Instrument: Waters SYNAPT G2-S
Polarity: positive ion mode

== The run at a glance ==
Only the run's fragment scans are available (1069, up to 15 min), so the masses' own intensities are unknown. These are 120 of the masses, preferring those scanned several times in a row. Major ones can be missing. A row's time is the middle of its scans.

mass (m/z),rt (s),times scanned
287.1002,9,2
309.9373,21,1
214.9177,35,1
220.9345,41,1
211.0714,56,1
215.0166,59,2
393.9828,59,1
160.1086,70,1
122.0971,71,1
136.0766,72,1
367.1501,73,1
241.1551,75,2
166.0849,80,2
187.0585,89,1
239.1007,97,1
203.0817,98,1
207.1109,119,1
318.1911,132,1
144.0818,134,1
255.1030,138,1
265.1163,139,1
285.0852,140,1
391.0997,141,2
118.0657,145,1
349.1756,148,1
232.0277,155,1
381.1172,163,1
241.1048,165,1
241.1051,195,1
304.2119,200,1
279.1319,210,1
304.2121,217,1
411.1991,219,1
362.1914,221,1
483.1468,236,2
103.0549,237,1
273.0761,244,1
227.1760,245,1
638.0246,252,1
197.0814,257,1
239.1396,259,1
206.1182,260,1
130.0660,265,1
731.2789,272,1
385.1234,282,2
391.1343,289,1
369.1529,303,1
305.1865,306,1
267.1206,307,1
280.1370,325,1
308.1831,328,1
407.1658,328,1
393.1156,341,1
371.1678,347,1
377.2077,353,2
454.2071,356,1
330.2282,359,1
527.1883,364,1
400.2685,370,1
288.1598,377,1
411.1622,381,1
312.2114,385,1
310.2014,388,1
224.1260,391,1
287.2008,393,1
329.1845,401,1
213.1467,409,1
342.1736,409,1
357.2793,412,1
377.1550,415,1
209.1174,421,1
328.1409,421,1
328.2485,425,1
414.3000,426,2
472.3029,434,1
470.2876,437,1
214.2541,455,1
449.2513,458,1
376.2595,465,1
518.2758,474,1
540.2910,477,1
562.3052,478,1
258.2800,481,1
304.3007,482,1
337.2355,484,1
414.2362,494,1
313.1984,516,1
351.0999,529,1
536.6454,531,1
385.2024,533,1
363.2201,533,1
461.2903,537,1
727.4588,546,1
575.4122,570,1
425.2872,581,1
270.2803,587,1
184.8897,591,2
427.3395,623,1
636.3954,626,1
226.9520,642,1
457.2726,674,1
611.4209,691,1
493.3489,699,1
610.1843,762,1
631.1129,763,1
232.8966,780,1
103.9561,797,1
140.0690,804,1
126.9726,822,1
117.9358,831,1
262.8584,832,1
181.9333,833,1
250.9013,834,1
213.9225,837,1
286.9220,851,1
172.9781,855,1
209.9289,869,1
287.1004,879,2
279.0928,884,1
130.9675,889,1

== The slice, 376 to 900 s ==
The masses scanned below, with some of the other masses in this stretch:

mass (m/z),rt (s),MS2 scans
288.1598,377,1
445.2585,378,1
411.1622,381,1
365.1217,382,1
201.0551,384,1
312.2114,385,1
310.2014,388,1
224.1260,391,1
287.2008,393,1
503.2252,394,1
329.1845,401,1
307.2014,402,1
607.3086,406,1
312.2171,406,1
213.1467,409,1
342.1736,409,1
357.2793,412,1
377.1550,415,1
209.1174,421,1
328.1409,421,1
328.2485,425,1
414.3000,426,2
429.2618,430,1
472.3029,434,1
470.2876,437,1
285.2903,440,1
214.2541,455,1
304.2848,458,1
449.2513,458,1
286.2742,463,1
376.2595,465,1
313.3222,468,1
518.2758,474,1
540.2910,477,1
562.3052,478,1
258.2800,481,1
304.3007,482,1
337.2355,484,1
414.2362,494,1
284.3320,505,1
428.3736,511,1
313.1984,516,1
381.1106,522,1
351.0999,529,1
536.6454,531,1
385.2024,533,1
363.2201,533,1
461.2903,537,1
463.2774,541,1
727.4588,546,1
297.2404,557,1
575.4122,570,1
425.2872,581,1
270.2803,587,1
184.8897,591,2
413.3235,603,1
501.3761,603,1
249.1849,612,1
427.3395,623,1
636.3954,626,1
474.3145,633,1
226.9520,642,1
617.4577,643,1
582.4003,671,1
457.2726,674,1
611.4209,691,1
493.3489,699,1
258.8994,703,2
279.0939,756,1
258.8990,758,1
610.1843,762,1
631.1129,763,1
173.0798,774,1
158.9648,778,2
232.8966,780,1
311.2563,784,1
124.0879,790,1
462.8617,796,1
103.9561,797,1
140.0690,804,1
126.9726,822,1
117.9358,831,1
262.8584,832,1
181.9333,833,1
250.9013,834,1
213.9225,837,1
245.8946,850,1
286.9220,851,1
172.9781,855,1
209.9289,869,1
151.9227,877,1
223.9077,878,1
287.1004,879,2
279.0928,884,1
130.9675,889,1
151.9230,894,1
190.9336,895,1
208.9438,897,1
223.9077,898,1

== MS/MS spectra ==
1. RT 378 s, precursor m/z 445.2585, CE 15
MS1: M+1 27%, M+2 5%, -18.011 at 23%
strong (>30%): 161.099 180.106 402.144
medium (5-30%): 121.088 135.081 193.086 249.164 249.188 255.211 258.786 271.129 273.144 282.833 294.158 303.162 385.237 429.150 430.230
Neutral losses: C2H4O2 to 385.237.

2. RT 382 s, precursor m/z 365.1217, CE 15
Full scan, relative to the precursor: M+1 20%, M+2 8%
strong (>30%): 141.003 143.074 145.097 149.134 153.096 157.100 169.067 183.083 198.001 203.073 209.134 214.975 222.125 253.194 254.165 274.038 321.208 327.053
By mass alone: 149.134 C11H17+.

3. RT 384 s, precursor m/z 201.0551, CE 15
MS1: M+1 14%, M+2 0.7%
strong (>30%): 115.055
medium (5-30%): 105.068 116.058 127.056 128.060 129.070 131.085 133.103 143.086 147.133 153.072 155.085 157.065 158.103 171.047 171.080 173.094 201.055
Tentative composition C12H9O3+. Confidence 0.58.
Peaks: 115.055 C9H7+ (loss of C3H2O3); 129.070 C10H9+ (loss of C2O3); 157.065 C11H9O+ (loss of CO2); 201.055 C12H9O3+ (precursor)

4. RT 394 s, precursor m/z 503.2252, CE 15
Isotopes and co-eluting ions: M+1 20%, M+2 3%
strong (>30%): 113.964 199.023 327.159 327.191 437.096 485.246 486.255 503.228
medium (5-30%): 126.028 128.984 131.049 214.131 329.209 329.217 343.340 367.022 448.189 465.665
Neutral losses: C6H8O6 to 327.191.

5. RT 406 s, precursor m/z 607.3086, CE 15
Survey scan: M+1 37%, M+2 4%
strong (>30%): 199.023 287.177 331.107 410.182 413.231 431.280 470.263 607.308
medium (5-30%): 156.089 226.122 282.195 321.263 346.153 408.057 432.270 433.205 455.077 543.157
C30H48NaO11+; most likely C30H48O11 as [M+Na]+. No structure assigned. Confidence 0.91. Class: Steroids and steroid derivatives. A better scan would help confirm this.
Chance of each structure for C30H48O11 [M+Na]+: 0.06 choloyl-24-O-(beta-glucuronate), CC(CCC(=O)OC1OC(C(=O)O)C(O)C(O)C1O)C1CCC2C3C(O)CC4CC(O)CCC4(C)C3CC(O)C12C; 0.04 Cholic acid glucuronide, CC(CCC(=O)O)C1CCC2C3C(O)CC4CC(OC5OC(C(=O)O)C(O)C(O)C5O)CCC4(C)C3CC(O)C12C; 0.90 none of these
Peaks: 199.023 C8H7O6+; 321.263 C17H37O5+; 413.231 C23H34NaO5+ (loss of C7H14O6); 607.308 C30H48NaO11+ (precursor)

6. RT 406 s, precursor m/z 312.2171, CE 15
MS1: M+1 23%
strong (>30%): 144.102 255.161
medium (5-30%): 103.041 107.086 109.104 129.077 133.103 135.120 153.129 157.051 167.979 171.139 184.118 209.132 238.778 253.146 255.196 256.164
Tentative composition C17H30NO4+. Confidence 0.81. Class: Fatty Acyls.
Peaks: 107.086 C8H11+; 144.102 C7H14NO2+ (loss of C10H16O2); 157.051 C7H9O4+ (loss of C10H21N); 171.139 C10H19O2+ (loss of C7H11NO2); 209.132 C16H17+; 253.146 C14H21O4+ (loss of C3H9N); 255.161 C14H23O4+ (loss of C3H7N); 255.196 C15H27O3+ (loss of C2H3NO)

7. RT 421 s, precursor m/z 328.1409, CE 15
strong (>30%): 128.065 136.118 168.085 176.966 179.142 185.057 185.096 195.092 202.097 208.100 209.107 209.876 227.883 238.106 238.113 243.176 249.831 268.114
No confident match or formula. The spectrum may be mixed.

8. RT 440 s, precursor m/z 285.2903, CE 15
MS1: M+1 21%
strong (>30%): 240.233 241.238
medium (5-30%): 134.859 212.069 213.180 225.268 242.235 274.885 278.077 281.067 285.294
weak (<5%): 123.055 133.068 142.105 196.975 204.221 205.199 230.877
Tentative composition C17H37N2O+. Confidence 0.58.
Chance of each structure for C17H36N2O [M+H]+: 0.14 N-[2-(dimethylamino)ethyl]tridecanamide, CCCCCCCCCCCCC(=O)NCCN(C)C; 0.11 N-[3-(Dimethylamino)propyl]dodecanamide, CCCCCCCCCCCC(=O)NCCCN(C)C; 0.75 none of these
Peaks: 240.233 C15H30NO+ (loss of C2H7N)

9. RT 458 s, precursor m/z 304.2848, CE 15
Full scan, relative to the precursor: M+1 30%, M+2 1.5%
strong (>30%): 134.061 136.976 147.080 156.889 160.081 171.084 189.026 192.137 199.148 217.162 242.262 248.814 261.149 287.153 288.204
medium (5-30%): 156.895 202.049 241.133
Tentative composition C17H38NO3+. This ion alone may not settle the call. Some main peaks are unassigned, so the spectrum may be mixed.

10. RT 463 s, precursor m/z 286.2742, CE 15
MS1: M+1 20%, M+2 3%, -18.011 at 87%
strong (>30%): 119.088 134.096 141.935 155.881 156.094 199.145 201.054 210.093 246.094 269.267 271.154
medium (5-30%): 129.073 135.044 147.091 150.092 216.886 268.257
Composition C17H36NO2+; not identified further. A better scan would help confirm this. Some main peaks are unassigned, so the spectrum may be mixed.

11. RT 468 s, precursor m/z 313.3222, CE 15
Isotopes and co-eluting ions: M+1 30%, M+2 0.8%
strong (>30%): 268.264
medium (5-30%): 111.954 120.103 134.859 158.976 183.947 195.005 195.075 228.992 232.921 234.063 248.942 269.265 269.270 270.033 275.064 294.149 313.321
Neutral losses: C2H7N to 268.264.

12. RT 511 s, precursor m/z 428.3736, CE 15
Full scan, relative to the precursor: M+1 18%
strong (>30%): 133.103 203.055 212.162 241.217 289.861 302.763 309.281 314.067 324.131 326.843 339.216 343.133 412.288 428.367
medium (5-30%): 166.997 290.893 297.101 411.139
Tentative composition C25H50NO4+. Some main peaks are unassigned, so the spectrum may be mixed.

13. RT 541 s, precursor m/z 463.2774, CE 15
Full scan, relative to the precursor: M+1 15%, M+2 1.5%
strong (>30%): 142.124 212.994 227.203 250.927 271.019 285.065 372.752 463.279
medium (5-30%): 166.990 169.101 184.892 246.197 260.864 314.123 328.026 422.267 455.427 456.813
By mass alone: 142.124 C8H16NO+.

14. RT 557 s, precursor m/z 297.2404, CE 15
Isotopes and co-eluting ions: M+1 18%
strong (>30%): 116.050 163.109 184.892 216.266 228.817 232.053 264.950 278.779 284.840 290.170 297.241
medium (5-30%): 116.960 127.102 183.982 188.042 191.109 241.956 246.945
No confident match or formula.

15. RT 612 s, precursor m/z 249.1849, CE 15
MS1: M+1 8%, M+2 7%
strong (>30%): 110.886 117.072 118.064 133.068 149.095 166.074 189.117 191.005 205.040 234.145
Tentative composition C16H25O2+. A better scan would help confirm this. Some main peaks are unassigned, so the spectrum may be mixed.

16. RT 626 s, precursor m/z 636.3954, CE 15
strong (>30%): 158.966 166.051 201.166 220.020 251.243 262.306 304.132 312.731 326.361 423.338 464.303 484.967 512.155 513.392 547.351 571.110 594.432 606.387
Neutral losses: CH2O to 606.387. The spectrum may be mixed.

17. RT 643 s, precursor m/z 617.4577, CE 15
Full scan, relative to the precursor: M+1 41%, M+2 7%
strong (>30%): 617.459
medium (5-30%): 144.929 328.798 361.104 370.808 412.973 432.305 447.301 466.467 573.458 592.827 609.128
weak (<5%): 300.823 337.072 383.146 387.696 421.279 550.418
Tentative composition C32H66NaO9+. This ion alone may not settle the call.

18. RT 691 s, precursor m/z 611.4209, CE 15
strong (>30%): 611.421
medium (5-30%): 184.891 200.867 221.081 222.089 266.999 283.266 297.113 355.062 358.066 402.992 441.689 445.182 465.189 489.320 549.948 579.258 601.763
Reads as multiply charged ion. This ion alone may not settle the call. Confidence 0.90. The spectrum may be mixed.

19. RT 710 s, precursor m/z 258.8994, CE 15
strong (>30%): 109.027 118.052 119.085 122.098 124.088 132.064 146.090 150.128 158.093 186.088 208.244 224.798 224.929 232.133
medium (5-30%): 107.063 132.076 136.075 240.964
No annotation.

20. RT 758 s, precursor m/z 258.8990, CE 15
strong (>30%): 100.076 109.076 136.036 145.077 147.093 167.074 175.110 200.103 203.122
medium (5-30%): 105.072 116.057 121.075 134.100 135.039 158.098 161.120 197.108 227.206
Unassigned. The spectrum may be mixed.

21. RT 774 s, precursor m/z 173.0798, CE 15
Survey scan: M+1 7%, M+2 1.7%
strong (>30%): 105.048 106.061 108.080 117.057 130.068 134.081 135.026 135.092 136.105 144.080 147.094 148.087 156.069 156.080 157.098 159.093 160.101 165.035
No confident match or formula.

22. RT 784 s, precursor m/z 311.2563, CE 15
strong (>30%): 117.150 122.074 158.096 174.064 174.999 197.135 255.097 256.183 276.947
Tentative composition C19H35O3+. Possibly formed in the source. Some main peaks are unassigned, so the spectrum may be mixed. The spectrum may be mixed.

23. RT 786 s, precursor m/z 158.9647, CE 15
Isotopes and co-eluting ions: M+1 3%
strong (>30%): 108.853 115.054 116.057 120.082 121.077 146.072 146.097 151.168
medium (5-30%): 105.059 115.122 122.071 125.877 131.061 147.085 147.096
No annotation.

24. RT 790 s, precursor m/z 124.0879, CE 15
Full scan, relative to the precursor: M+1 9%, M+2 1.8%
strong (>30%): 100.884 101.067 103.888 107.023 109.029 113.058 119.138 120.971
Tentative composition C6H10N3+. Possibly formed in the source. Some main peaks are unassigned, so the spectrum may be mixed.

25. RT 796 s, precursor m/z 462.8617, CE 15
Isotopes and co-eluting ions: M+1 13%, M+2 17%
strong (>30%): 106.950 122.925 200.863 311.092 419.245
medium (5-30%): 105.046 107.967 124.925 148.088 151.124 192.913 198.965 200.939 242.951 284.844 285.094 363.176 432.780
By mass alone: 151.124 C9H15N2+.

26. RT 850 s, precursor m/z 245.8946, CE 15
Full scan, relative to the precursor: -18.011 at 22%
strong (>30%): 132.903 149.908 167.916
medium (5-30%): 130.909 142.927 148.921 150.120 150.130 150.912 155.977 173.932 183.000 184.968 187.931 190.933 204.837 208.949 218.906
Reads as inorganic or metal-containing ion. Confidence 0.80.

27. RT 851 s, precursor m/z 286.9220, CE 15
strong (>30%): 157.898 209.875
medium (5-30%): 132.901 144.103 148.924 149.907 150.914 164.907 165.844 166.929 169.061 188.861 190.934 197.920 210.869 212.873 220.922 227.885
Unknown. The spectrum may be mixed.

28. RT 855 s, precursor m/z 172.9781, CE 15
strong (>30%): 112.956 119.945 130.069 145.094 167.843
Reads as inorganic or metal-containing ion. A better scan would help confirm this. Confidence 0.78. The spectrum may be mixed.

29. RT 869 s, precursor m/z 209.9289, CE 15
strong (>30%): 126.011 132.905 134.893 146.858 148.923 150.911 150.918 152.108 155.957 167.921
Reads as inorganic or metal-containing ion. A better scan would help confirm this. Confidence 0.78. The spectrum may be mixed.

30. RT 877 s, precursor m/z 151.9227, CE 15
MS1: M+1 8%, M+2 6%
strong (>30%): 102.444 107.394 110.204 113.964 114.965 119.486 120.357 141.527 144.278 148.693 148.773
Reads as inorganic or metal-containing ion. A better scan would help confirm this. Confidence 0.78.

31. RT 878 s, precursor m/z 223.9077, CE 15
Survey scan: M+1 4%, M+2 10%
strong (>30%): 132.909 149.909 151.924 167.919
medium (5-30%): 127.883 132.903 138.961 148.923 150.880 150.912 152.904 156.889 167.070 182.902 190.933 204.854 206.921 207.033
Reads as inorganic or metal-containing ion. A better scan would help confirm this. Confidence 0.78.

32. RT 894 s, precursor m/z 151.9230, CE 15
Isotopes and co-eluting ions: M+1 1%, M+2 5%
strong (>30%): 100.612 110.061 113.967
Reads as inorganic or metal-containing ion. A better scan would help confirm this. Confidence 0.78.

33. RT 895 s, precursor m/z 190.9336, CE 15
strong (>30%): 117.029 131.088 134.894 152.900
Reads as inorganic or metal-containing ion. A better scan would help confirm this. Confidence 0.78.

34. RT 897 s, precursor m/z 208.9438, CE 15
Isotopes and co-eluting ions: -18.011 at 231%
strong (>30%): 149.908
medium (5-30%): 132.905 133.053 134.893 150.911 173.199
Reads as inorganic or metal-containing ion. A better scan would help confirm this. Confidence 0.78.

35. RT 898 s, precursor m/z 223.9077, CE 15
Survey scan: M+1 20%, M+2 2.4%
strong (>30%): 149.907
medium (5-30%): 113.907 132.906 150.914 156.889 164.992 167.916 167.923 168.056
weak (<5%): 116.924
Reads as inorganic or metal-containing ion. Confidence 0.80.

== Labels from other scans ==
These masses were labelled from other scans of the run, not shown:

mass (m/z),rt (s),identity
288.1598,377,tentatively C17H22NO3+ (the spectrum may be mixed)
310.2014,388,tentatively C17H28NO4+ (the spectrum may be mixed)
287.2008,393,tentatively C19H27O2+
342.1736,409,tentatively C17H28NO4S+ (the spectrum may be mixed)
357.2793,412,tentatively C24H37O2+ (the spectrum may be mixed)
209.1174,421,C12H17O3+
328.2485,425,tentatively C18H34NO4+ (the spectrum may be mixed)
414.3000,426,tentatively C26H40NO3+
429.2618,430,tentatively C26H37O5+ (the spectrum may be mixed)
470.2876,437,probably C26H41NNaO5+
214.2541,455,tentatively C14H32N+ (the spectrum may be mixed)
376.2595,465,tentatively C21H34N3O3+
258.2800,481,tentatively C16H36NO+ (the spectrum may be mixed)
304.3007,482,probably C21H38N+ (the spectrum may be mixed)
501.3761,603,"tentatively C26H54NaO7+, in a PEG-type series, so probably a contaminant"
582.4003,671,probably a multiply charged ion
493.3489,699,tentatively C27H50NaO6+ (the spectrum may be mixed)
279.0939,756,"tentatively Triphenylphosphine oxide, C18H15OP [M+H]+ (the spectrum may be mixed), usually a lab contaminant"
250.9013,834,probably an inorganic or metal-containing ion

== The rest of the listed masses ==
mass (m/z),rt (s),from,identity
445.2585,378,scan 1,unlabelled
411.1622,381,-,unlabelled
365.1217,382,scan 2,unlabelled
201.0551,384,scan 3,tentatively C12H9O3+
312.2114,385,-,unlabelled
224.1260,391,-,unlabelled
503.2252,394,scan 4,unlabelled
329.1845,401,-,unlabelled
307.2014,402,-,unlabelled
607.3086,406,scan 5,probably C30H48O11 [M+Na]+
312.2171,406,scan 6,tentatively C17H30NO4+
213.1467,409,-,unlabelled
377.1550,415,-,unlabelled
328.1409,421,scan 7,unlabelled
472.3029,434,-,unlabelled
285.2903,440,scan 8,tentatively C17H37N2O+
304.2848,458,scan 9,tentatively C17H38NO3+ (the spectrum may be mixed)
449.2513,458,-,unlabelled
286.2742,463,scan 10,probably C17H36NO2+ (the spectrum may be mixed)
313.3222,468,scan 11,unlabelled
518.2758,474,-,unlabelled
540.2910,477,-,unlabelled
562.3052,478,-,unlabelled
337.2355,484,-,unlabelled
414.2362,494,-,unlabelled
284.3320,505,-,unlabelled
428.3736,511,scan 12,tentatively C25H50NO4+ (the spectrum may be mixed)
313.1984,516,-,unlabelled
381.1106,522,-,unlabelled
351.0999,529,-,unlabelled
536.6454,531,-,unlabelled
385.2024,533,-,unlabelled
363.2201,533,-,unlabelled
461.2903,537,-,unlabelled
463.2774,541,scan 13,unlabelled
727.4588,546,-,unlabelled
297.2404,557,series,"probably an ethoxylated polymer, in a series 44.026 Da apart in neutral mass"
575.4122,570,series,"probably an ethoxylated polymer, in a series 44.026 Da apart in neutral mass"
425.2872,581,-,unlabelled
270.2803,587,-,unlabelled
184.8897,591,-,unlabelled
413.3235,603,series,"probably an ethoxylated polymer, in a series 44.026 Da apart in neutral mass"
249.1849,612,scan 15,tentatively C16H25O2+ (the spectrum may be mixed)
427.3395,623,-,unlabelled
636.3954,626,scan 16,unlabelled
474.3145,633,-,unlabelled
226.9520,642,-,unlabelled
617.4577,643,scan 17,tentatively C32H66NaO9+
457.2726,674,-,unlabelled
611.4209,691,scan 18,probably a multiply charged ion
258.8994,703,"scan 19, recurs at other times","unlabelled (perhaps background, or a peak's tail)"
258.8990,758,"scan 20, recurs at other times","unlabelled (perhaps background, or a peak's tail)"
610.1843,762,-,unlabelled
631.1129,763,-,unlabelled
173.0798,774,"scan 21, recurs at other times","unlabelled (perhaps background, or a peak's tail)"
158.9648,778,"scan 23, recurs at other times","unlabelled (perhaps background, or a peak's tail)"
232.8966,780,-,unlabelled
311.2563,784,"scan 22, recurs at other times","tentatively C19H35O3+ (the spectrum may be mixed) (perhaps background, or a peak's tail)"
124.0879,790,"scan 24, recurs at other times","tentatively C6H10N3+ (the spectrum may be mixed) (perhaps background, or a peak's tail)"
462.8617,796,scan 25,unlabelled
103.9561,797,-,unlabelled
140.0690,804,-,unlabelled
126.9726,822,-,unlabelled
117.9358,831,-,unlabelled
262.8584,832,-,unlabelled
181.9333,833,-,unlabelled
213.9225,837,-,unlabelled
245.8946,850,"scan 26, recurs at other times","probably an inorganic or metal-containing ion (perhaps background, or a peak's tail)"
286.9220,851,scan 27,unlabelled
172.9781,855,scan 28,probably an inorganic or metal-containing ion
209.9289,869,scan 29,probably an inorganic or metal-containing ion
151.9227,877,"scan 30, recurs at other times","probably an inorganic or metal-containing ion (perhaps background, or a peak's tail)"
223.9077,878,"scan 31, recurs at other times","probably an inorganic or metal-containing ion (perhaps background, or a peak's tail)"
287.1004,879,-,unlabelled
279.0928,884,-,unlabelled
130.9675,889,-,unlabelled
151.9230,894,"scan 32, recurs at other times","probably an inorganic or metal-containing ion (perhaps background, or a peak's tail)"
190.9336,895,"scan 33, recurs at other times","probably an inorganic or metal-containing ion (perhaps background, or a peak's tail)"
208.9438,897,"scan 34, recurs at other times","probably an inorganic or metal-containing ion (perhaps background, or a peak's tail)"
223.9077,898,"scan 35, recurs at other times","probably an inorganic or metal-containing ion (perhaps background, or a peak's tail)"